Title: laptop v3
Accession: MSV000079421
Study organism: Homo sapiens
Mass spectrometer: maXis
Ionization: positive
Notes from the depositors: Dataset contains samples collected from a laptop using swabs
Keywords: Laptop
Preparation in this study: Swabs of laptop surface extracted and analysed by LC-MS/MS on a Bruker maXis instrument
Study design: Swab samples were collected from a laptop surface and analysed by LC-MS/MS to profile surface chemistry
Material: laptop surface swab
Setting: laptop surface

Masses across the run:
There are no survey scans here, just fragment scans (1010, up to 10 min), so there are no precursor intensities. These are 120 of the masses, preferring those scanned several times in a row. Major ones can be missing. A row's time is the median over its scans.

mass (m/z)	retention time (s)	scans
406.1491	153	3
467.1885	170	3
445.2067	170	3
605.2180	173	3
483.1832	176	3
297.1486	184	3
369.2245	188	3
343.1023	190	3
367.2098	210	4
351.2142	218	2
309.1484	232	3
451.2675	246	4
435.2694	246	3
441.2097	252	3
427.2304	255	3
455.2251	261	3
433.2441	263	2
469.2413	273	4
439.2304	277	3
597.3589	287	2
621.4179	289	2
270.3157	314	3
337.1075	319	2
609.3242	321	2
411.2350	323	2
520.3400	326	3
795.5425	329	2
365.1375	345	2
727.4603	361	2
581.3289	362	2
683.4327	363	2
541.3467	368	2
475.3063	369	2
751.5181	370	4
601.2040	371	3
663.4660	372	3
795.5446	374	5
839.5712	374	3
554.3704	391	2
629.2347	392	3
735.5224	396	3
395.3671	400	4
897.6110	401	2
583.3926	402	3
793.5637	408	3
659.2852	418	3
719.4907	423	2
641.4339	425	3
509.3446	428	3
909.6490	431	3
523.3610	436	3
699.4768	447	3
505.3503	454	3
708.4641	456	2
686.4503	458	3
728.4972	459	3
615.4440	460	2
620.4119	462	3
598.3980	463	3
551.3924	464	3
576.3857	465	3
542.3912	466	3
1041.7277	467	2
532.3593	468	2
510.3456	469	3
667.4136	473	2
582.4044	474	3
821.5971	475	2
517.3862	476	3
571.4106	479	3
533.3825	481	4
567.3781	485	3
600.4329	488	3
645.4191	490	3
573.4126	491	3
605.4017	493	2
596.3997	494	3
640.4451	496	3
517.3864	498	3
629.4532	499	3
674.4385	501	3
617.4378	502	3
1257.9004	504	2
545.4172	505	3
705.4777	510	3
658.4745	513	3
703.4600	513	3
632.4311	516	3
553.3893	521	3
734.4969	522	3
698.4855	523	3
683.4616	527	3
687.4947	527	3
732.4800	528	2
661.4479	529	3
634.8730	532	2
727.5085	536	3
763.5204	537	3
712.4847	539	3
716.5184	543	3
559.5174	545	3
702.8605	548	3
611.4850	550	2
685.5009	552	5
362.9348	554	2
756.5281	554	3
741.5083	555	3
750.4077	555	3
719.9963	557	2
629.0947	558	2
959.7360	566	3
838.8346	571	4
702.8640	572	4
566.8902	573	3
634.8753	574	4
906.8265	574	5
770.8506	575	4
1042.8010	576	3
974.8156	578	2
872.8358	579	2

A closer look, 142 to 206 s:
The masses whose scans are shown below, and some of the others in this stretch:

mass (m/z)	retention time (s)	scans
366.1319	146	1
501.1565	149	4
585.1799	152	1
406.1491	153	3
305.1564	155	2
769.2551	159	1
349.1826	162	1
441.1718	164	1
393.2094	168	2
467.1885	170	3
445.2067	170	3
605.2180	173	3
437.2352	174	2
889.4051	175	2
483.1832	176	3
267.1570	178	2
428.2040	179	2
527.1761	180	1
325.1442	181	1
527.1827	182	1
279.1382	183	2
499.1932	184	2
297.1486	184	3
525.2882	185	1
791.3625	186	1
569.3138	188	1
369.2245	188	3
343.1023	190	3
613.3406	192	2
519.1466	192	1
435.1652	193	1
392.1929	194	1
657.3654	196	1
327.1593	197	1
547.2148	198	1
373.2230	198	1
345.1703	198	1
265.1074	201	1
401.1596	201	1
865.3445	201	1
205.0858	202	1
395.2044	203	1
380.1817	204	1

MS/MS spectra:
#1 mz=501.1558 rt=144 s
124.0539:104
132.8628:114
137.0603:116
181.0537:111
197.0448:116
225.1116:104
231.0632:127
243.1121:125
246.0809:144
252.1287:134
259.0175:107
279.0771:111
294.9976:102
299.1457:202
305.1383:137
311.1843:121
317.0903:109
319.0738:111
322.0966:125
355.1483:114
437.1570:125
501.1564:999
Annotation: Best ion formula, uncertain: C20H30NaO13+. This spectrum alone may not be enough to confirm it.

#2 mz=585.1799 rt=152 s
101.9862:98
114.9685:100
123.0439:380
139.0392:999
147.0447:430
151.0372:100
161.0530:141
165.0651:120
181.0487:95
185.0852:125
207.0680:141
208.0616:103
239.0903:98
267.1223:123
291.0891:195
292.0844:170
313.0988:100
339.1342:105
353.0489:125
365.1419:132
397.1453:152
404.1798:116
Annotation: Ion formula C26H33O15+; adduct and structure open. This scan alone may not settle the call.
Fragment ions: 123.0439 C7H7O2+; 139.0392 C7H7O3+; 147.0447 C9H7O2+; 181.0487 C9H9O4+; 239.0903 C12H15O5+; 267.1223 C14H19O5+; 353.0489 C15H13O10+; 365.1419 C15H25O10+

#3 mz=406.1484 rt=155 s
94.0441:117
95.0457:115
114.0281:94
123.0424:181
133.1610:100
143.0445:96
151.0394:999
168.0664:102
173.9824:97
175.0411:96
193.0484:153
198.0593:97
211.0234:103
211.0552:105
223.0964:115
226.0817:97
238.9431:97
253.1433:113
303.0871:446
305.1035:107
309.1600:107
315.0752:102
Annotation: Best ion formula, uncertain: C20H24NO8+. This scan alone may not settle the call.
Fragment ions: 151.0394 C8H7O3+; 168.0664 C8H10NO3+; 193.0484 C10H9O4+; 211.0234 C9H7O6+ (loss of C11H17NO2); 223.0964 C12H15O4+ (loss of C8H9NO4); 253.1433 C14H21O4+ (loss of C6H3NO4); 303.0871 C16H15O6+ (loss of C4H9NO2); 305.1035 C16H17O6+ (loss of C4H7NO2); 315.0752 C16H13NO6+•

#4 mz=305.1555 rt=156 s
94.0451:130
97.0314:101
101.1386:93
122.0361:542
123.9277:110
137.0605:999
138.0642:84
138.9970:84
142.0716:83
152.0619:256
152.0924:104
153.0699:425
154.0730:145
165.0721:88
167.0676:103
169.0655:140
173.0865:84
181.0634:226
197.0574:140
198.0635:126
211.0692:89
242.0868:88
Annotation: No confident match or formula.

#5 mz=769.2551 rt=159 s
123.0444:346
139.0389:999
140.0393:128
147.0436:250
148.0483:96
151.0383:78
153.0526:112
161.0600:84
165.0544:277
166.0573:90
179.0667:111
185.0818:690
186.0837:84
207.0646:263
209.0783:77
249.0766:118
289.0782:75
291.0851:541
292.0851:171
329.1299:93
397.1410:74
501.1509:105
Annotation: Best ion formula, uncertain: C35H45O19+.
Fragment ions: 123.0444 C7H7O2+; 139.0389 C7H7O3+; 147.0436 C9H7O2+; 151.0383 C8H7O3+; 161.0600 C10H9O2+; 165.0544 C9H9O3+; 185.0818 C9H13O4+; 207.0646 C11H11O4+; 249.0766 C13H13O5+; 289.0782 C8H17O11+; 291.0851 C15H15O6+; 397.1410 C26H21O4+

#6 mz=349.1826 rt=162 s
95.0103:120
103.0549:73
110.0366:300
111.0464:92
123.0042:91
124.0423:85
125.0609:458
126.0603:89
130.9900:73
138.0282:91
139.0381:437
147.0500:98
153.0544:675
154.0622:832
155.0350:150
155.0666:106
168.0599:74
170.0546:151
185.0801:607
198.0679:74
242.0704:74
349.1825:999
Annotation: Low-mass fragments fit 103.0549 C8H7+.

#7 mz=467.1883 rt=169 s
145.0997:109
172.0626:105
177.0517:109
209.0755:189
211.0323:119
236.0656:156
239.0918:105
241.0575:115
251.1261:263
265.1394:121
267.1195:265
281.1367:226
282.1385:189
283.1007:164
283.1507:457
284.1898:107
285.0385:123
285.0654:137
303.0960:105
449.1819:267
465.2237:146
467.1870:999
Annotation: [M+Na]+ of C21H32O10; probably dihydrophaseic acid 4-O-glucoside, CC(C=CC1(O)C2(C)COC1(C)CC(OC1OC(CO)C(O)C(O)C1O)C2)=CC(=O)O or a near isomer. This ion alone may not settle the call.
Fragment ions: 177.0517 C8H10NaO3+; 236.0656 C10H13NaO5+•; 239.0918 C12H15O5+; 265.1394 C13H22NaO4+; 267.1195 C12H20NaO5+; 283.1007 C10H19O9+ (loss of C11H13NaO); 283.1507 C13H24NaO5+ (loss of C8H8O5); 467.1870 C21H32NaO10+ precursor

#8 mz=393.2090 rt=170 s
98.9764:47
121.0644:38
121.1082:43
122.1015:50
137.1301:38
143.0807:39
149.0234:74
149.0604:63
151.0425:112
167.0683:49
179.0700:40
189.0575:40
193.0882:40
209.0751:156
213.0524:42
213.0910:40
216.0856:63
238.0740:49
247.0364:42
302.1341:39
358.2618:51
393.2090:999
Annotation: Low-mass fragments fit 143.0807 C6H11N2O2+.

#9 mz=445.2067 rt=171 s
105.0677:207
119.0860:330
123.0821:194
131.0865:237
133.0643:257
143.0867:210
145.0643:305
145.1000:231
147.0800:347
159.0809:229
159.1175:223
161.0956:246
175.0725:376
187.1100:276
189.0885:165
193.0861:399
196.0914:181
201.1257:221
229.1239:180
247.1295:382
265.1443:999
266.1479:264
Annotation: Appears at about the same time as scan 7, and together they fit one molecule, C21H32O10, as [M+Na]+ there and [M+H]+ here. From this scan alone: C21H32O10, [M+H]+, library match (level 2). SMILES CC(C=CC1(O)C2(C)COC1(C)CC(OC1OC(CO)C(O)C(O)C1O)C2)=CC(=O)O No standard was run, so an isomer is possible.
Fragment ions: 119.0860 C9H11+; 133.0643 C9H9O+; 145.0643 C10H9O+; 147.0800 C10H11O+; 159.0809 C11H11O+; 159.1175 C12H15+; 161.0956 C11H13O+; 193.0861 C11H13O3+; 265.1443 C15H21O4+ (loss of C6H12O6)

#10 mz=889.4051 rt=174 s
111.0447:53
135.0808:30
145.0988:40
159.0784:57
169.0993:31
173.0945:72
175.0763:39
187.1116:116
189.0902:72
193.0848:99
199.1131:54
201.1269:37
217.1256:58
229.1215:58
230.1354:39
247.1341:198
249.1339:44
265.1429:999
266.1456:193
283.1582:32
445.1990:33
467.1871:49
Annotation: [2M+H]+ of C21H32O10; probably dihydrophaseic acid 4-O-glucoside, CC(C=CC1(O)C2(C)COC1(C)CC(OC1OC(CO)C(O)C(O)C1O)C2)=CC(=O)O or a near isomer. This ion alone may not settle the call.
Fragment ions: 111.0447 C6H7O2+; 187.1116 C13H15O+; 189.0902 C12H13O2+; 193.0848 C11H13O3+; 229.1215 C15H17O2+; 247.1341 C15H19O3+; 249.1339 C11H21O6+; 265.1429 C15H21O4+; 467.1871 C30H27O5+

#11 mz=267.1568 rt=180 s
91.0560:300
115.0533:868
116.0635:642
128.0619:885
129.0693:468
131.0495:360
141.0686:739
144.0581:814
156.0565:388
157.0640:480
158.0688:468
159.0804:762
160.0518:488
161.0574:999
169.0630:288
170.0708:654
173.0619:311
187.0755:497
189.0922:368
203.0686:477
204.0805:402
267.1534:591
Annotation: Unknown.

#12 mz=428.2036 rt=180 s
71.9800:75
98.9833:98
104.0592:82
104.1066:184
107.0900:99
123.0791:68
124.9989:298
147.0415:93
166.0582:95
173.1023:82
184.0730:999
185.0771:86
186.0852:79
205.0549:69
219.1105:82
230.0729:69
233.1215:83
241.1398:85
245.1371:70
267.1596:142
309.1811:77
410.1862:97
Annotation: Low-mass fragments fit 173.1023 C6H13N4O2+, 104.1066 C5H14NO+. Possible markers: 104.1066 (choline).

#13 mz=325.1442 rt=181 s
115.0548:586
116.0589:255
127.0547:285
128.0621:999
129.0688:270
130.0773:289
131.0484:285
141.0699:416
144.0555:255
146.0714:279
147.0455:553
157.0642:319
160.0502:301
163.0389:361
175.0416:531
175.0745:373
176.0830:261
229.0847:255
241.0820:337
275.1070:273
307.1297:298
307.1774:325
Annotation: Likely formula C20H20O4 ([M+H]+, ion C20H21O4+).
Fragment ions: 115.0548 C9H7+; 127.0547 C10H7+ (loss of C10H14O4); 128.0621 C10H8+•; 129.0688 C10H9+ (loss of C10H12O4); 130.0773 C10H10+•; 131.0484 C9H7O+ (loss of C11H14O3); 141.0699 C11H9+ (loss of C9H12O4); 157.0642 C11H9O+ (loss of C9H12O3); 163.0389 C9H7O3+ (loss of C11H14O); 175.0745 C11H11O2+ (loss of C9H10O2); 176.0830 C11H12O2+•; 229.0847 C14H13O3+ (loss of C6H8O); 275.1070 C19H15O2+

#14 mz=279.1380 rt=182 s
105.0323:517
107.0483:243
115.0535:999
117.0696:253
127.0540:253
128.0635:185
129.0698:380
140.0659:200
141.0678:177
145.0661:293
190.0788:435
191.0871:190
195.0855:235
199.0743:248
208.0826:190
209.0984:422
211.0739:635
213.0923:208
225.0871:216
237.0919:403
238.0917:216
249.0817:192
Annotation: Best ion formula, uncertain: C19H19O2+.

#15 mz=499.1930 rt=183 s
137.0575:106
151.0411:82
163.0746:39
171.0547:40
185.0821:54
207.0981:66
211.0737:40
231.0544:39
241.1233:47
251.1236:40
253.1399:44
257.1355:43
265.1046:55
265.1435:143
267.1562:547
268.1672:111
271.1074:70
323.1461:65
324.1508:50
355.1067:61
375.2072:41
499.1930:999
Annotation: Best ion formula, uncertain: C25H32NaO9+. This ion alone may not settle the call.
Fragment ions: 137.0575 C6H10NaO2+; 163.0746 C10H11O2+; 207.0981 C10H16NaO3+; 211.0737 C12H12NaO2+; 241.1233 C16H17O2+; 253.1399 C12H22NaO4+; 257.1355 C11H22NaO5+; 265.1046 C12H18NaO5+; 265.1435 C15H21O4+; 267.1562 C13H24NaO4+; 268.1672 C15H24O4+•; 323.1461 C15H24NaO6+ (loss of C10H8O3); 499.1930 C25H32NaO9+ precursor

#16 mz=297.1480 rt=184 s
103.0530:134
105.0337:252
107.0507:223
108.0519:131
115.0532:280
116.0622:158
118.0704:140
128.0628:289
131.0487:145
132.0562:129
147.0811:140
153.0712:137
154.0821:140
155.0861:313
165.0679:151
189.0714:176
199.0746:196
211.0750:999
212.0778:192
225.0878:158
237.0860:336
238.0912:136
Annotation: Likely formula C19H20O3 ([M+H]+, ion C19H21O3+).
Fragment ions: 105.0337 C7H5O+ (loss of C12H16O2); 115.0532 C9H7+ (loss of C10H14O3); 116.0622 C9H8+•; 128.0628 C10H8+•; 131.0487 C9H7O+ (loss of C10H14O2); 132.0562 C9H8O+•; 147.0811 C10H11O+ (loss of C9H10O2); 155.0861 C12H11+ (loss of C7H10O3); 199.0746 C13H11O2+ (loss of C6H10O); 211.0750 C14H11O2+ (loss of C5H10O)

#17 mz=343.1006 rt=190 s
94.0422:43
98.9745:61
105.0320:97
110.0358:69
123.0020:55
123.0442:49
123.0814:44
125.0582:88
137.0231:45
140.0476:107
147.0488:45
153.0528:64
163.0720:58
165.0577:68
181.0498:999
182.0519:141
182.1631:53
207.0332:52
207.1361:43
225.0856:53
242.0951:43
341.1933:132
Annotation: Ion formula C15H19O9+; adduct and structure open. This scan alone may not settle the call.
Fragment ions: 123.0442 C7H7O2+; 123.0814 C8H11O+; 137.0231 C7H5O3+; 140.0476 C7H8O3+•; 181.0498 C9H9O4+ (loss of C6H10O5)

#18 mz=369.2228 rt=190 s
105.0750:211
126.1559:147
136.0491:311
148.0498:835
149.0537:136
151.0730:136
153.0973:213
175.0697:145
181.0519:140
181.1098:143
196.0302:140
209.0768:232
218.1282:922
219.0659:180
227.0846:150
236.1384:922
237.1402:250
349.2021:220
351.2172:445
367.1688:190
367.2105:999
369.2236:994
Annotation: No annotation.

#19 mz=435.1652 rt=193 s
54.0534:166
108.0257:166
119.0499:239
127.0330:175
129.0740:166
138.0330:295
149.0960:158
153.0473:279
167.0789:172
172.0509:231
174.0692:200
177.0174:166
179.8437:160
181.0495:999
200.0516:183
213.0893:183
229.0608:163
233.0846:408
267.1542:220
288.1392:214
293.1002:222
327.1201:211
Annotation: Best ion formula, uncertain: C22H27O9+. This scan alone may not settle the call. Some main peaks are unassigned, so the spectrum may be mixed.

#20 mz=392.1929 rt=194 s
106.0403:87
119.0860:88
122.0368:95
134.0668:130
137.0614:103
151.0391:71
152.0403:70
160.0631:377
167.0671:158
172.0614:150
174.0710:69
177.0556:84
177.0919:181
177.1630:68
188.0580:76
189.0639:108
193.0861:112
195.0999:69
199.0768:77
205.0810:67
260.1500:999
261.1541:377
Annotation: Best ion formula, uncertain: C18H26N5O5+. This scan alone may not settle the call.
Fragment ions: 106.0403 C5H4N3+; 119.0860 C9H11+; 151.0391 C8H7O3+; 160.0631 C9H8N2O+•; 167.0671 C4H11N2O5+; 177.0556 C10H9O3+; 177.0919 C11H13O2+; 177.1630 C13H21+; 193.0861 C11H13O3+ (loss of C7H13N5O2); 205.0810 C7H13N2O5+ (loss of C11H13N3); 260.1500 C13H18N5O+ (loss of C5H8O4)

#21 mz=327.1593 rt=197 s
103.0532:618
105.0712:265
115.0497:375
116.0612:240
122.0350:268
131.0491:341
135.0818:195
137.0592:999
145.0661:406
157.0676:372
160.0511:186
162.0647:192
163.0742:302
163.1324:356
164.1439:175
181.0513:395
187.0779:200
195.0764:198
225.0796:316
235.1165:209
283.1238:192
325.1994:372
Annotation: Ion formula C20H23O4+; adduct and structure open. This scan alone may not settle the call.

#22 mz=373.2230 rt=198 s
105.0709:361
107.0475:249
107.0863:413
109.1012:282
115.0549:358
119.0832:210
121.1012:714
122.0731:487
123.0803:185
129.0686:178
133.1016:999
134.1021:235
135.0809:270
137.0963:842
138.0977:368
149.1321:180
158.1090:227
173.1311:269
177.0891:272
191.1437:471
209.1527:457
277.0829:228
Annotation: Likely formula C19H32O7 ([M+H]+, ion C19H33O7+).
Fragment ions: 105.0709 C8H9+; 107.0863 C8H11+; 109.1012 C8H13+; 115.0549 C9H7+; 121.1012 C9H13+; 122.0731 C8H10O+•; 123.0803 C8H11O+; 133.1016 C10H13+; 135.0809 C9H11O+; 137.0963 C9H13O+; 149.1321 C11H17+; 158.1090 C12H14+•; 191.1437 C13H19O+ (loss of C6H14O6); 209.1527 C13H21O2+ (loss of C6H12O5)

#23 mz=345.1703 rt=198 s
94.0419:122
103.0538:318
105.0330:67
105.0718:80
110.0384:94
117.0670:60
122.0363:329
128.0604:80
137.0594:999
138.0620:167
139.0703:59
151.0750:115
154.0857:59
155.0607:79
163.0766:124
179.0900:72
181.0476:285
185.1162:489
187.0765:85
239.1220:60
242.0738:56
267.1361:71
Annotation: Likely formula C20H24O5 ([M+H]+, ion C20H25O5+).
Fragment ions: 94.0419 C6H6O+•; 103.0538 C8H7+; 105.0330 C7H5O+; 122.0363 C7H6O2+•; 137.0594 C8H9O2+; 151.0750 C9H11O2+ (loss of C11H14O3); 185.1162 C10H17O3+ (loss of C10H8O2); 267.1361 C18H19O2+ (loss of C2H6O3)
Ranked candidates: 0.31 3,4-Divanillyltetrahydrofuran, COc1cc(CC2COCC2Cc2ccc(O)c(OC)c2)ccc1O as [M+H]+; 0.17 Secoisolariciresinol, COc1cc(CC(CO)C(CO)Cc2ccc(O)c(OC)c2)ccc1O as [M+H-H2O]+; 0.03 COc1cc(CC2(Cc3ccc(O)c(OC)c3)CCCO2)ccc1O as [M+H]+; 0.49 something else

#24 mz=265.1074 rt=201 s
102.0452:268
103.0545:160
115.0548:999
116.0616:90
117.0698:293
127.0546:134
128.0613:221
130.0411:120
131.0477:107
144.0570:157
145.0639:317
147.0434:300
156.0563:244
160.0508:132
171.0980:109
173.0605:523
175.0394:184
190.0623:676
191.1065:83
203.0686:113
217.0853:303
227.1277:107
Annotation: Likely formula C14H16O5 ([M+H]+, ion C14H17O5+).
Fragment ions: 103.0545 C8H7+ (loss of C6H10O5); 115.0548 C9H7+ (loss of C5H10O5); 117.0698 C9H9+ (loss of C5H8O5); 127.0546 C10H7+ (loss of C4H10O5); 128.0613 C10H8+•; 130.0411 C9H6O+•; 144.0570 C10H8O+•; 145.0639 C10H9O+ (loss of C4H8O4); 147.0434 C9H7O2+ (loss of C5H10O3); 156.0563 C11H8O+•; 160.0508 C10H8O2+•; 173.0605 C11H9O2+ (loss of C3H8O3); 175.0394 C10H7O3+ (loss of C4H10O2); 190.0623 C11H10O3+•; 191.1065 C12H15O2+ (loss of C2H2O3); 217.0853 C13H13O3+ (loss of CH4O2)
Ranked candidates for C14H16O5 [M+H]+: 0.10 COC(=O)C=CC=Cc1cc(OC)c(O)c(OC)c1; 0.90 something else

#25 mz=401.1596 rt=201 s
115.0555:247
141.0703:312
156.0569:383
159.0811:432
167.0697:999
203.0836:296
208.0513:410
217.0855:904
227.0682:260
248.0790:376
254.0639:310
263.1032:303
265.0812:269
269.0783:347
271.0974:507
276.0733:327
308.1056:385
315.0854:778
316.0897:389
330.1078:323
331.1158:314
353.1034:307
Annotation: Ion formula C22H25O7+; adduct and structure open.
Fragment ions: 141.0703 C11H9+; 156.0569 C11H8O+•; 159.0811 C11H11O+; 167.0697 C9H11O3+; 208.0513 C14H8O2+•; 217.0855 C13H13O3+ (loss of C9H12O4); 271.0974 C16H15O4+ (loss of C6H10O3); 308.1056 C19H16O4+•; 315.0854 C17H15O6+ (loss of C5H10O); 330.1078 C18H18O6+•; 331.1158 C18H19O6+ (loss of C4H6O); 353.1034 C20H17O6+

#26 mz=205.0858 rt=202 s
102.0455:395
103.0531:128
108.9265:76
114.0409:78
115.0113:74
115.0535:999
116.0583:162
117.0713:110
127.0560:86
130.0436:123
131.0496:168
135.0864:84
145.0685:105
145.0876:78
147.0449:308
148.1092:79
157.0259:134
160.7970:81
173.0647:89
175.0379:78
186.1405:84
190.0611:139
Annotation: Likely formula C12H12O3 ([M+H]+, ion C12H13O3+).
Fragment ions: 102.0455 C8H6+•; 103.0531 C8H7+ (loss of C4H6O3); 115.0535 C9H7+ (loss of C3H6O3); 131.0496 C9H7O+ (loss of C3H6O2); 147.0449 C9H7O2+ (loss of C3H6O); 175.0379 C10H7O3+ (loss of C2H6)

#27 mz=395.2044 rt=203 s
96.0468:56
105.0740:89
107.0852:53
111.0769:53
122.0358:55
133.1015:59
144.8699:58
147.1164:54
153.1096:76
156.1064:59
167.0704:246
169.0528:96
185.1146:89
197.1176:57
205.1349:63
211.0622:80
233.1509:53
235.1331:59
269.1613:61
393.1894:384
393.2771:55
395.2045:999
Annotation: Ion formula C19H32NaO7+; adduct and structure open. This ion alone may not settle the call.

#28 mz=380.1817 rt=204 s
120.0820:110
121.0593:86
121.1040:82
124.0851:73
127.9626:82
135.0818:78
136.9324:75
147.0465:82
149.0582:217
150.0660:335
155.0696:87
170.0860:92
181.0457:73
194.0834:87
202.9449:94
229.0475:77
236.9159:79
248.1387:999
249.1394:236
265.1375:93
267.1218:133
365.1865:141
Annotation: Likely formula C18H25N3O6 ([M+H]+, ion C18H26N3O6+).
Fragment ions: 149.0582 C7H7N3O+•; 150.0660 C7H8N3O+; 155.0696 C8H11O3+; 181.0457 C4H9N2O6+ (loss of C14H17N); 248.1387 C13H18N3O2+ (loss of C5H8O4); 267.1218 C14H19O5+ (loss of C4H7N3O)
Ranked candidates for C18H25N3O6 [M+H]+: 0.19 CCCCCC(=O)Cc1cnc2ccn(C3OC(CO)C(O)C3O)c(=O)n12; 0.81 something else

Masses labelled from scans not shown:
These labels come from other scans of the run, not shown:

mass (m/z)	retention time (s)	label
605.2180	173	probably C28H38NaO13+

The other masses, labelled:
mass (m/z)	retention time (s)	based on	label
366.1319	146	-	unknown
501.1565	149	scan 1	tentatively C20H30NaO13+
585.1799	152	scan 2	probably C26H33O15+
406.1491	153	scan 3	tentatively C20H24NO8+
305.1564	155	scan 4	unknown
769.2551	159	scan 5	tentatively C35H45O19+
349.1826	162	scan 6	unknown
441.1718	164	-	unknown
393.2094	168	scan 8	unknown
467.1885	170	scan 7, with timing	likely dihydrophaseic acid 4-O-glucoside or an isomer, C21H32O10 [M+Na]+, though it may just be [M+Na]+ of the molecule that gives 445.2067 (C21H32O10)
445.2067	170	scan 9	putatively CC(C=CC1(O)C2(C)COC1(C)CC(OC1OC(CO)C(O)C(O)C1O)C2)=CC(=O)O or an isomer, C21H32O10 [M+H]+
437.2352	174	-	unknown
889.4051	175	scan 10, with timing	likely dihydrophaseic acid 4-O-glucoside or an isomer, C21H32O10 [2M+H]+, though it may just be [2M+H]+ of the molecule that gives 445.2067 (C21H32O10)
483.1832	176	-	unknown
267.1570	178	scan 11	unknown
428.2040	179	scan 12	unknown
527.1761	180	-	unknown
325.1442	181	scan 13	probably C20H20O4 [M+H]+
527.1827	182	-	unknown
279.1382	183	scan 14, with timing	probably [M+H-H2O]+ of the molecule that gives 297.1486 (C19H20O3)
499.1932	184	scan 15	tentatively C25H32NaO9+
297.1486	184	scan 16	probably C19H20O3 [M+H]+
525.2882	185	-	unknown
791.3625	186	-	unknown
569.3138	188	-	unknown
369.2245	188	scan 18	unknown
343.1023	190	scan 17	probably C15H19O9+
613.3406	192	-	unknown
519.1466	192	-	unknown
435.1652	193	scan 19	tentatively C22H27O9+ (the spectrum may be mixed)
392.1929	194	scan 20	tentatively C18H26N5O5+
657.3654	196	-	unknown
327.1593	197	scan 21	probably C20H23O4+
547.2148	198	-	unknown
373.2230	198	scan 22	probably C19H32O7 [M+H]+
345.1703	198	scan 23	probably C20H24O5 [M+H]+
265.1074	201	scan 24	probably C14H16O5 [M+H]+
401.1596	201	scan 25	C22H25O7+
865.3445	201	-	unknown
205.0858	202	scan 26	probably C12H12O3 [M+H]+
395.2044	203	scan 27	probably C19H32NaO7+
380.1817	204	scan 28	probably C18H25N3O6 [M+H]+

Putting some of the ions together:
- At 184 s, 2 masses probably come from one molecule, C19H20O3: 297.1486 [M+H]+ and 279.1382 [M+H-H2O]+.